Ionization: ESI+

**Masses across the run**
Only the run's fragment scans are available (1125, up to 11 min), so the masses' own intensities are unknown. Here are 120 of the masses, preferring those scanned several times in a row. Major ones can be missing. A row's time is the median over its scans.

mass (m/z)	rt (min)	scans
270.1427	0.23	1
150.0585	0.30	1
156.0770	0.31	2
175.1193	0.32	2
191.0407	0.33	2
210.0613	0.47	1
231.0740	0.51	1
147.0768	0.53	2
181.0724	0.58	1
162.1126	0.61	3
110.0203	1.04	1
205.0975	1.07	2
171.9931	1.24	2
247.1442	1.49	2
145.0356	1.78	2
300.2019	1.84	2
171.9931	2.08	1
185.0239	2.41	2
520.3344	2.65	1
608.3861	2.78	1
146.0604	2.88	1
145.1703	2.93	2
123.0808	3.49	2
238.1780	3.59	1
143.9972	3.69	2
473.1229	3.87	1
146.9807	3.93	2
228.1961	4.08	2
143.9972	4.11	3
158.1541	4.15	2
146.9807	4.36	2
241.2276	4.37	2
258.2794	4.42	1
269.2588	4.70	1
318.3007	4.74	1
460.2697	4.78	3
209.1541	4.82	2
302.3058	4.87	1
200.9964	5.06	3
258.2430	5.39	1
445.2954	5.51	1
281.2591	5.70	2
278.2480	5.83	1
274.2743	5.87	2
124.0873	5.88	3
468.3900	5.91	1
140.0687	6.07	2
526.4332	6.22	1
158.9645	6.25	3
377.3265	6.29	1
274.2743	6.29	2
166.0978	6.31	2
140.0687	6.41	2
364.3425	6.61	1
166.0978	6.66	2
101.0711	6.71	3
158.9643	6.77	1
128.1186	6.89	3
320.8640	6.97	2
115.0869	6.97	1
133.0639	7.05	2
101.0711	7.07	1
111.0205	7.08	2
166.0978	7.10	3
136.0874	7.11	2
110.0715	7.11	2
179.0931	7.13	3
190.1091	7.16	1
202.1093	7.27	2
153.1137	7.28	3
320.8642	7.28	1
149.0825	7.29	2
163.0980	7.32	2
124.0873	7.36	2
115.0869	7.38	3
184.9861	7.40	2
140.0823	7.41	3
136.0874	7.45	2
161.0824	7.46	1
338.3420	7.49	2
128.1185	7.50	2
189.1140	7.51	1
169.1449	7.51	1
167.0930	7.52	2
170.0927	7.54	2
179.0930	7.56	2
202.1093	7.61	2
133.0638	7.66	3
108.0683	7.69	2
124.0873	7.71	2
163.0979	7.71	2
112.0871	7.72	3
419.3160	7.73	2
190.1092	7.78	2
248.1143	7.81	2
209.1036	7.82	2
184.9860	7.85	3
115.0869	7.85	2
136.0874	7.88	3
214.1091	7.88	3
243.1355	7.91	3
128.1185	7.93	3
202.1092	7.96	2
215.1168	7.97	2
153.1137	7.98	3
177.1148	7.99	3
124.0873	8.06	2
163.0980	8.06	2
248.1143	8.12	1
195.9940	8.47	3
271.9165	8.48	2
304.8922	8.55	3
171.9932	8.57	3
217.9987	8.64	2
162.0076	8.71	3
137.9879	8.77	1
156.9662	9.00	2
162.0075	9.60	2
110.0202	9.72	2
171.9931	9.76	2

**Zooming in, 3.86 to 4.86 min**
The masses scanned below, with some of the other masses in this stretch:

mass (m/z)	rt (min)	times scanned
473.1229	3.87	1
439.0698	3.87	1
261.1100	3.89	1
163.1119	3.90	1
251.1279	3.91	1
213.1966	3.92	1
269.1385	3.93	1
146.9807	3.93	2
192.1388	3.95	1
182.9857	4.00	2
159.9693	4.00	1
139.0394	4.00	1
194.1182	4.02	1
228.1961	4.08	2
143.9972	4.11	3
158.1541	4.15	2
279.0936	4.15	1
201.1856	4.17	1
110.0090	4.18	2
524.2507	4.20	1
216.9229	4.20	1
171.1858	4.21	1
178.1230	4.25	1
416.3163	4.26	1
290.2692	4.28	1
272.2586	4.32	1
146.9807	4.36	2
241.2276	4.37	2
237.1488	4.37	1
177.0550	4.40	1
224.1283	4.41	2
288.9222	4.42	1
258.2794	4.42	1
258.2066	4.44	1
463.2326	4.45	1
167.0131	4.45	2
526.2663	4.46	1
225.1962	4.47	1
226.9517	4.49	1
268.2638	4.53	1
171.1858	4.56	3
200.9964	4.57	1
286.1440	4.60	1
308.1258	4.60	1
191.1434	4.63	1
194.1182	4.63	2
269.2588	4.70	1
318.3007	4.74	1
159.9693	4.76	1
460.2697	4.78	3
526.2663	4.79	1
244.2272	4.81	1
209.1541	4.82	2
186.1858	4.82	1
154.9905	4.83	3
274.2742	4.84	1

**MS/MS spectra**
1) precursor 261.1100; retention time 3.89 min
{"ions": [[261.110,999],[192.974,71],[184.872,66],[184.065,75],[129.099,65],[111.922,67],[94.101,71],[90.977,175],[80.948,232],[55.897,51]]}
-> The ion is C13H18NaO4+. Another ion of the same compound would help confirm this.

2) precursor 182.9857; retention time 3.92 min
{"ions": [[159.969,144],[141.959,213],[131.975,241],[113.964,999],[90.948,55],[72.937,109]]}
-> Reads as inorganic or metal-containing ion. Estimated probability 0.80.

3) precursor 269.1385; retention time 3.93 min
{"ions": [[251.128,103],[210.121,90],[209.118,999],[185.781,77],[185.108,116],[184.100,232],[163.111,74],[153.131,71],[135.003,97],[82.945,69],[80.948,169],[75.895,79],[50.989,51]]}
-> C14H21O5+; most likely C14H20O5 as [M+H]+. No structure assigned. Estimated probability 0.74.
Structure candidates for C14H20O5 [M+H]+, most likely first:
  CCCCCc1oc(CCC(=O)O)c(C(=O)O)c1C, p=51%
  other, p=49%

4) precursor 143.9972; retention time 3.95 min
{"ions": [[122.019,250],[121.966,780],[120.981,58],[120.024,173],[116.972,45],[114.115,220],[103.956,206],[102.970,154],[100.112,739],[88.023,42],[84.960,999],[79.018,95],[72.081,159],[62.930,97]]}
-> By mass alone: 79.018 C5H3O+.

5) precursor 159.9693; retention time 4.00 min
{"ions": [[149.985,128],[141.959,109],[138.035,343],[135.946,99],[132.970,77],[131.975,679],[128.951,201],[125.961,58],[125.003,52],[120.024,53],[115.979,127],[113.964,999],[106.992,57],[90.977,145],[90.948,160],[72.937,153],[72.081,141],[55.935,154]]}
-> Reads as inorganic or metal-containing ion. Estimated probability 0.80.

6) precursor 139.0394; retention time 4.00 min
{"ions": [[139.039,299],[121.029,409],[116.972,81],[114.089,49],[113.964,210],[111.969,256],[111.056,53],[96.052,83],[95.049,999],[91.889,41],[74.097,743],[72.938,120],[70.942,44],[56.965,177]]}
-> C7H7O3+; most likely C7H6O3 as [M+H]+. No structure assigned.

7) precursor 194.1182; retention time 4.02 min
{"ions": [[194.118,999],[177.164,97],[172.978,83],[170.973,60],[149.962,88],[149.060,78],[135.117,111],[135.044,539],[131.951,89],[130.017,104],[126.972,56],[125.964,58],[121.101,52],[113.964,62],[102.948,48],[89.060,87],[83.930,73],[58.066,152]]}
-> Tentative composition C11H16NO2+. Estimated probability 0.62.
Structure candidates, most likely first:
  (3-carboxyphenyl)methyl-trimethylazanium, C[N+](C)(C)Cc1cccc(C(=O)O)c1 as [M]+, p=34%
  (4-carboxyphenyl)methyl-trimethylazanium, C[N+](C)(C)Cc1ccc(C(=O)O)cc1 as [M]+, p=12%
  1,3-Benzodioxolylbutanamine, CCC(N)Cc1ccc2c(c1)OCO2 as [M+H]+, p=5%
  other, p=49%

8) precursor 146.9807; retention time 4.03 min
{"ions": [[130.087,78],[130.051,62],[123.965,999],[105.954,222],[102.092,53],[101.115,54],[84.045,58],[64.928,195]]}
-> Reads as inorganic or metal-containing ion. Estimated probability 0.80.

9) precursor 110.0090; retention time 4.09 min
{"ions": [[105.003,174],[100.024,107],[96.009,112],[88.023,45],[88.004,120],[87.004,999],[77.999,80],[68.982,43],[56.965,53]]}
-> Probably not a sample metabolite as such: magnesium adduct ion, MgC3H4NO2+. Estimated probability 0.94.

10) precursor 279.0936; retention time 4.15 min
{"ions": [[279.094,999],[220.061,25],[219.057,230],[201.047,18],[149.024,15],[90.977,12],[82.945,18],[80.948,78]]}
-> Tentative composition C18H16OP+. This scan alone may not settle the call.

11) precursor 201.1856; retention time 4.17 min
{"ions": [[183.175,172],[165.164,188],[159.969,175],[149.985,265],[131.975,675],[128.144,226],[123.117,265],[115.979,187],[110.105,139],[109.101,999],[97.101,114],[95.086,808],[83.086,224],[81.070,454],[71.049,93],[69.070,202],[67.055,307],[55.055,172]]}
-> C12H25O2+; most likely C12H24O2 as [M+H]+. No structure assigned. Estimated probability 0.87.
Structure candidates for C12H24O2 [M+H]+, most likely first:
  dodec-6-ene-1,12-diol, OCCCCCC=CCCCCCO, p=13%
  other, p=87%

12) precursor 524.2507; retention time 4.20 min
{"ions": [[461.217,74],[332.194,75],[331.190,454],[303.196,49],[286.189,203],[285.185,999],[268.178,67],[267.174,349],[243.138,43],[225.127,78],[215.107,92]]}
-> C26H38NO10+; most likely C26H34O10 as [M+NH4]+. No structure assigned. Estimated probability 0.88. Likely class: Prenol lipids.

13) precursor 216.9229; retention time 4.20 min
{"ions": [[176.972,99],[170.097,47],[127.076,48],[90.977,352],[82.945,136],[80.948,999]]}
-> Probably not a sample metabolite as such: salt cluster ion, C2O2ClF3Na3+. Estimated probability 0.97.

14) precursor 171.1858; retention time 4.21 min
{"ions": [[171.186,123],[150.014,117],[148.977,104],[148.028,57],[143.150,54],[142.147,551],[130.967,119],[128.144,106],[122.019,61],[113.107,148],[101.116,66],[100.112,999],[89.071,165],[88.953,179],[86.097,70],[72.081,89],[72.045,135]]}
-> C10H23N2+; most likely C10H22N2 as [M+H]+. No structure assigned. Estimated probability 0.88.
Structure candidates for C10H22N2 [M+H]+, most likely first:
  N,N,N',N'-tetraethylethene-1,2-diamine, CCN(C=CN(CC)CC)CC, p=17%
  other, p=83%

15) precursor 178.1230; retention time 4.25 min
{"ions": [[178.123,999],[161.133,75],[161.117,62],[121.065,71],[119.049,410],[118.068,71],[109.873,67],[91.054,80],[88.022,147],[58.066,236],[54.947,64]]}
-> The ion is C11H16NO+. This scan alone may not settle the call. Estimated probability 0.97.
Structure candidates for C11H16NO [M]+, most likely first:
  (2-formylphenyl)methyl-trimethylazanium, C[N+](C)(C)Cc1ccccc1C=O, p=17%
  [(E)-2-(4-hydroxyphenyl)ethenyl]-trimethylazanium, C[N+](C)(C)C=Cc1ccc(O)cc1, p=8%
  (3-formylphenyl)methyl-trimethylazanium, C[N+](C)(C)Cc1cccc(C=O)c1, p=4%
  trimethyl(phenacyl)azanium, C[N+](C)(C)CC(=O)c1ccccc1, p=4%
  other, p=67%

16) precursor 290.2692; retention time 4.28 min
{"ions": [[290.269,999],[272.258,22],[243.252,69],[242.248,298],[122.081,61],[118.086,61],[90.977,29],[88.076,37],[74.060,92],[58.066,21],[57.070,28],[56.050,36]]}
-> [M+H]+ of C16H35NO3; a weak lead is N,N-bis(2-hydroxyethyl)dodecan-1-amine oxide, CCCCCCCCCCCC[N+]([O-])(CCO)CCO or something close to it. Estimated probability 0.60. Likely class: Organonitrogen compounds.

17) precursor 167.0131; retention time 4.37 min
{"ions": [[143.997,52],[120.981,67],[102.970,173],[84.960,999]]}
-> Reads as inorganic or metal-containing ion. Estimated probability 0.80.

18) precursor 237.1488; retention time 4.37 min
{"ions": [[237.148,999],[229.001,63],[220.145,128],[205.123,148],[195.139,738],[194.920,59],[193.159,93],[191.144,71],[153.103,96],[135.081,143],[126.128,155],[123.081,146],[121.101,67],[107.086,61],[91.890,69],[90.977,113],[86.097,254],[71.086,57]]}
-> Neutral losses: CH4O to 205.123, C2H2O to 195.139, CO2 to 193.159. By mass alone: 135.081 C9H11O+, 126.128 C8H16N+, 123.081 C8H11O+, 121.101 C9H13+, 86.097 C5H12N+.

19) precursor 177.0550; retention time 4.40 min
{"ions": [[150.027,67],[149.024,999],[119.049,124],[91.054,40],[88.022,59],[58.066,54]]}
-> [M+H-H2O]+ of C10H10O4, probably Monoethyl phthalate, CCOC(=O)c1ccccc1C(=O)O. Estimated probability 0.75.
Structure candidates for C10H10O4 [M+H-H2O]+, most likely first:
  Monoethyl phthalate, CCOC(=O)c1ccccc1C(=O)O, p=75%
  other, p=25%

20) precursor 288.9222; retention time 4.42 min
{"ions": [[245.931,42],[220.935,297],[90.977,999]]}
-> Reads as inorganic or metal-containing ion. Estimated probability 0.80.

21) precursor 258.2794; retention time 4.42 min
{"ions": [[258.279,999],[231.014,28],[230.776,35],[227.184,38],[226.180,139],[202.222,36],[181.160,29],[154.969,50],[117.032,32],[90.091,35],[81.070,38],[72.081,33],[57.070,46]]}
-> Tentative composition C16H36NO+. This scan alone may not settle the call.

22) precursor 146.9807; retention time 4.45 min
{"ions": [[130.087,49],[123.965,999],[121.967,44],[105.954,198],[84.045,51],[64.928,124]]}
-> Reads as inorganic or metal-containing ion. Estimated probability 0.80.

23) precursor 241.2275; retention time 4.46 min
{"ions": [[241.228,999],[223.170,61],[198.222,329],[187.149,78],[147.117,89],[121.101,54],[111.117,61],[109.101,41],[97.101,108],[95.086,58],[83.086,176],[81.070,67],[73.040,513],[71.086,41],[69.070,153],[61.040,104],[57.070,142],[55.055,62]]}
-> C14H29N2O+; most likely C14H28N2O as [M+H]+. No structure assigned. Estimated probability 0.87.
Structure candidates for C14H28N2O [M+H]+, most likely first:
  5,5-dipentyl-1,3-diazinan-2-one, CCCCCC1(CCCCC)CNC(=O)NC1, p=8%
  4-undecylimidazolidin-2-one, CCCCCCCCCCCC1CNC(=O)N1, p=8%
  other, p=84%

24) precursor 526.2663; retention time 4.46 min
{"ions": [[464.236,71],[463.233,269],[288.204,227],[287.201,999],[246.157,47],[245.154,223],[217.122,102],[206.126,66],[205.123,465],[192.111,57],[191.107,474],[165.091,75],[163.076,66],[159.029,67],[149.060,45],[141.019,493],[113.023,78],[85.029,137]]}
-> C26H40NO10+; most likely C26H36O10 as [M+NH4]+. No structure assigned. Estimated probability 0.88. Likely class: Prenol lipids.

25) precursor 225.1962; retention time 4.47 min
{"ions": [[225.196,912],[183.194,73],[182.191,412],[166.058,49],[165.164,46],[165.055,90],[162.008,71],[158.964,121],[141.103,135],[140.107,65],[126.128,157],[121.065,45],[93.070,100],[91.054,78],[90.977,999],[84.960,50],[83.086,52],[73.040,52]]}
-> Tentative composition C13H25N2O+. The call may need more than this one scan.

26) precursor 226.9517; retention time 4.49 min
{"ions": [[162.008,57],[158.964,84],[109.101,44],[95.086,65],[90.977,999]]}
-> Reads as salt cluster ion. Estimated probability 0.97.

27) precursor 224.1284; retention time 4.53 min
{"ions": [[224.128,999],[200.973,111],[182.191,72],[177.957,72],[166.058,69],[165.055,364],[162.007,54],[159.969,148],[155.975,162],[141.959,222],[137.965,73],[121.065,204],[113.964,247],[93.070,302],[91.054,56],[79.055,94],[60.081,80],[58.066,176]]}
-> The ion is C12H18NO3+.

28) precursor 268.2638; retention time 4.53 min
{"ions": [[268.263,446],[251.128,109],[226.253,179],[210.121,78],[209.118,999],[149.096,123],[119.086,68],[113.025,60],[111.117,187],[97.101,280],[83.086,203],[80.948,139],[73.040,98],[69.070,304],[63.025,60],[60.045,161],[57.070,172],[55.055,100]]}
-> Tentative composition C17H34NO+. Estimated probability 0.64.
Structure candidates for C17H33NO [M+H]+, most likely first:
  N-[(E)-pentadec-2-enyl]acetamide, CCCCCCCCCCCCC=CCNC(C)=O, p=40%
  other, p=60%

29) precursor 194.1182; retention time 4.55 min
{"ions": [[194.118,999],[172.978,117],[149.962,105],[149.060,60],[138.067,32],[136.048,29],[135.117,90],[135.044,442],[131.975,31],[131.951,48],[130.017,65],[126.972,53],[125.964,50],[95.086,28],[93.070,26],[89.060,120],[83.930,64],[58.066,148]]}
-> Tentative composition C11H16NO2+. Estimated probability 0.66.
Structure candidates for C11H16NO2 [M]+, most likely first:
  (3-carboxyphenyl)methyl-trimethylazanium, C[N+](C)(C)Cc1cccc(C(=O)O)c1, p=47%
  (4-carboxyphenyl)methyl-trimethylazanium, C[N+](C)(C)Cc1ccc(C(=O)O)cc1, p=5%
  other, p=48%

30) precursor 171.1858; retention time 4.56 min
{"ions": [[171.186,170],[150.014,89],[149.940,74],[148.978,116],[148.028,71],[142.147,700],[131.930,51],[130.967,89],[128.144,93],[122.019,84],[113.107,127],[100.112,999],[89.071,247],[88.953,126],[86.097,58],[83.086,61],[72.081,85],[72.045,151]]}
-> C10H23N2+; most likely C10H22N2 as [M+H]+. No structure assigned. Estimated probability 0.87.
Structure candidates for C10H22N2 [M+H]+, most likely first:
  N,N,N',N'-tetraethylethene-1,2-diamine, CCN(C=CN(CC)CC)CC, p=17%
  other, p=83%

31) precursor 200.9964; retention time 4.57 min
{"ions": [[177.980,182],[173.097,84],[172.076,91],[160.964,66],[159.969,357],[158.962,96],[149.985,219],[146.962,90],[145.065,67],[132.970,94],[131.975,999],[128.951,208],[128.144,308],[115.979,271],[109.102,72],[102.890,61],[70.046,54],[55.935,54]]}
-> Reads as inorganic or metal-containing ion. Estimated probability 0.80.

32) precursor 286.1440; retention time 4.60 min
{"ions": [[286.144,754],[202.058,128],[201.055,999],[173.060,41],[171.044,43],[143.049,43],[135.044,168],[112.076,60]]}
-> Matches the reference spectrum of Piperine. Formula C17H19NO3, ion [M+H]+, structure O=C(C=CC=Cc1ccc2c(c1)OCO2)N1CCCCC1. Compound class: Alkaloids and derivatives.

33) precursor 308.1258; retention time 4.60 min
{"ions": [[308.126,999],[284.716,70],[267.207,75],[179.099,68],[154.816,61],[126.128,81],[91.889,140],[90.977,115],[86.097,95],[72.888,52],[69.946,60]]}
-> Comes out with scan 32, and together they fit one molecule, C17H19NO3, as [M+H]+ there and [M+Na]+ here. So this ion is probably C17H19NNaO3+.

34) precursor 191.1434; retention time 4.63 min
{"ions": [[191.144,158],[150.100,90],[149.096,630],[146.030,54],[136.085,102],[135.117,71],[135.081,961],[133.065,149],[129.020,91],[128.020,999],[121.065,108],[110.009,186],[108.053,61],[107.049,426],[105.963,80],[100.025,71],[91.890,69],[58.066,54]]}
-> The ion is C13H19O+. This scan alone may not settle the call. Estimated probability 0.98.

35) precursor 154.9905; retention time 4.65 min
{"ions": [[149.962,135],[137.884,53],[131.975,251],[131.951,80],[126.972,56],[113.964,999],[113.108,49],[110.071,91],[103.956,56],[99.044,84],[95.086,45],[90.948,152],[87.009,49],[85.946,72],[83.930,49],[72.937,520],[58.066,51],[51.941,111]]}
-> Reads as inorganic or metal-containing ion. Estimated probability 0.80.

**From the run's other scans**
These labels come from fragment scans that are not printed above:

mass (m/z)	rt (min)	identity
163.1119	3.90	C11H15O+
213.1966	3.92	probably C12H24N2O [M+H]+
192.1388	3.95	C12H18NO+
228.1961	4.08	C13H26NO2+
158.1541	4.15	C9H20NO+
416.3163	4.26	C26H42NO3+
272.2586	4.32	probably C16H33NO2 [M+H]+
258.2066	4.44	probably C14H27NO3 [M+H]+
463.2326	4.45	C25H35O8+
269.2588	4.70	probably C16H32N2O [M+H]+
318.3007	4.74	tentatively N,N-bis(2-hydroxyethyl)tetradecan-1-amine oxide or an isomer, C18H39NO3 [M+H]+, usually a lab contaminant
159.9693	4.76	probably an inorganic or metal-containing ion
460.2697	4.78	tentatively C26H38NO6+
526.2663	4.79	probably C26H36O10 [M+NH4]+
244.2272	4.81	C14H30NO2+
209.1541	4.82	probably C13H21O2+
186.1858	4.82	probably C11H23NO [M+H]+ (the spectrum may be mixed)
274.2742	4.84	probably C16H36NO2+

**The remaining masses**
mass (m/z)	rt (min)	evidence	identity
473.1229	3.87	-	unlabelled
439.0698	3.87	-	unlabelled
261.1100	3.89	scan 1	probably C13H18NaO4+
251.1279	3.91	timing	probably [M+H-H2O]+ of the molecule that gives 269.1385 (C14H20O5)
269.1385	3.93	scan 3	probably C14H20O5 [M+H]+
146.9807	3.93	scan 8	probably an inorganic or metal-containing ion
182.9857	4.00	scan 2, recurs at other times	probably an inorganic or metal-containing ion (perhaps background, or a peak's tail)
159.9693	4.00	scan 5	probably an inorganic or metal-containing ion
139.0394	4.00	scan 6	probably C7H6O3 [M+H]+
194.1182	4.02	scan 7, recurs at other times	tentatively C11H16NO2+ (perhaps background, or a peak's tail)
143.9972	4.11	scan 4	unlabelled
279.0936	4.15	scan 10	tentatively C18H16OP+
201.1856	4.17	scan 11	probably C12H24O2 [M+H]+
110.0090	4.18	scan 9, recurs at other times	probably a magnesium adduct ion (perhaps background, or a peak's tail)
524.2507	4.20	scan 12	probably C26H34O10 [M+NH4]+
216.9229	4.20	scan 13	probably a salt cluster ion
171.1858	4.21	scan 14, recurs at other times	probably C10H22N2 [M+H]+ (perhaps background, or a peak's tail)
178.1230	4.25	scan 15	probably C11H16NO+
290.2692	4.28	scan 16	tentatively N,N-bis(2-hydroxyethyl)dodecan-1-amine oxide or an isomer, C16H35NO3 [M+H]+, usually a lab contaminant
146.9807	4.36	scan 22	probably an inorganic or metal-containing ion
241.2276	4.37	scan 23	probably C14H28N2O [M+H]+
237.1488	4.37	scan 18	unlabelled
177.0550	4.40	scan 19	likely Monoethyl phthalate, C10H10O4 [M+H-H2O]+, usually a lab contaminant
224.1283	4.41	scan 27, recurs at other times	probably C12H18NO3+ (perhaps background, or a peak's tail)
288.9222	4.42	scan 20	probably an inorganic or metal-containing ion
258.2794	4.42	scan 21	tentatively C16H36NO+
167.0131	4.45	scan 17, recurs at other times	probably an inorganic or metal-containing ion (perhaps background, or a peak's tail)
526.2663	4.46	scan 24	probably C26H36O10 [M+NH4]+
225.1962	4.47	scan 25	tentatively C13H25N2O+
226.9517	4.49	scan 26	probably a salt cluster ion
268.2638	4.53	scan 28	tentatively C17H34NO+
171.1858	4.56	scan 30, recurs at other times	probably C10H22N2 [M+H]+ (perhaps background, or a peak's tail)
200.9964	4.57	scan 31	probably an inorganic or metal-containing ion
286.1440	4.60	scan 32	putatively Piperine, C17H19NO3 [M+H]+
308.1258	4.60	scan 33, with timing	probably [M+Na]+ of the molecule that gives 286.1440 (putatively Piperine)
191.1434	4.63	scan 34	probably C13H19O+
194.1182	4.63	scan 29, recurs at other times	tentatively C11H16NO2+ (perhaps background, or a peak's tail)
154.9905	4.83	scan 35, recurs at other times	probably an inorganic or metal-containing ion (perhaps background, or a peak's tail)

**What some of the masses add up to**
- At 3.93 min, 2 masses probably come from one molecule, C14H20O5: 269.1385 [M+H]+ and 251.1279 [M+H-H2O]+.
- At 4.60 min, 2 masses probably come from one molecule, putatively Piperine (C17H19NO3): 286.1440 [M+H]+ and 308.1258 [M+Na]+.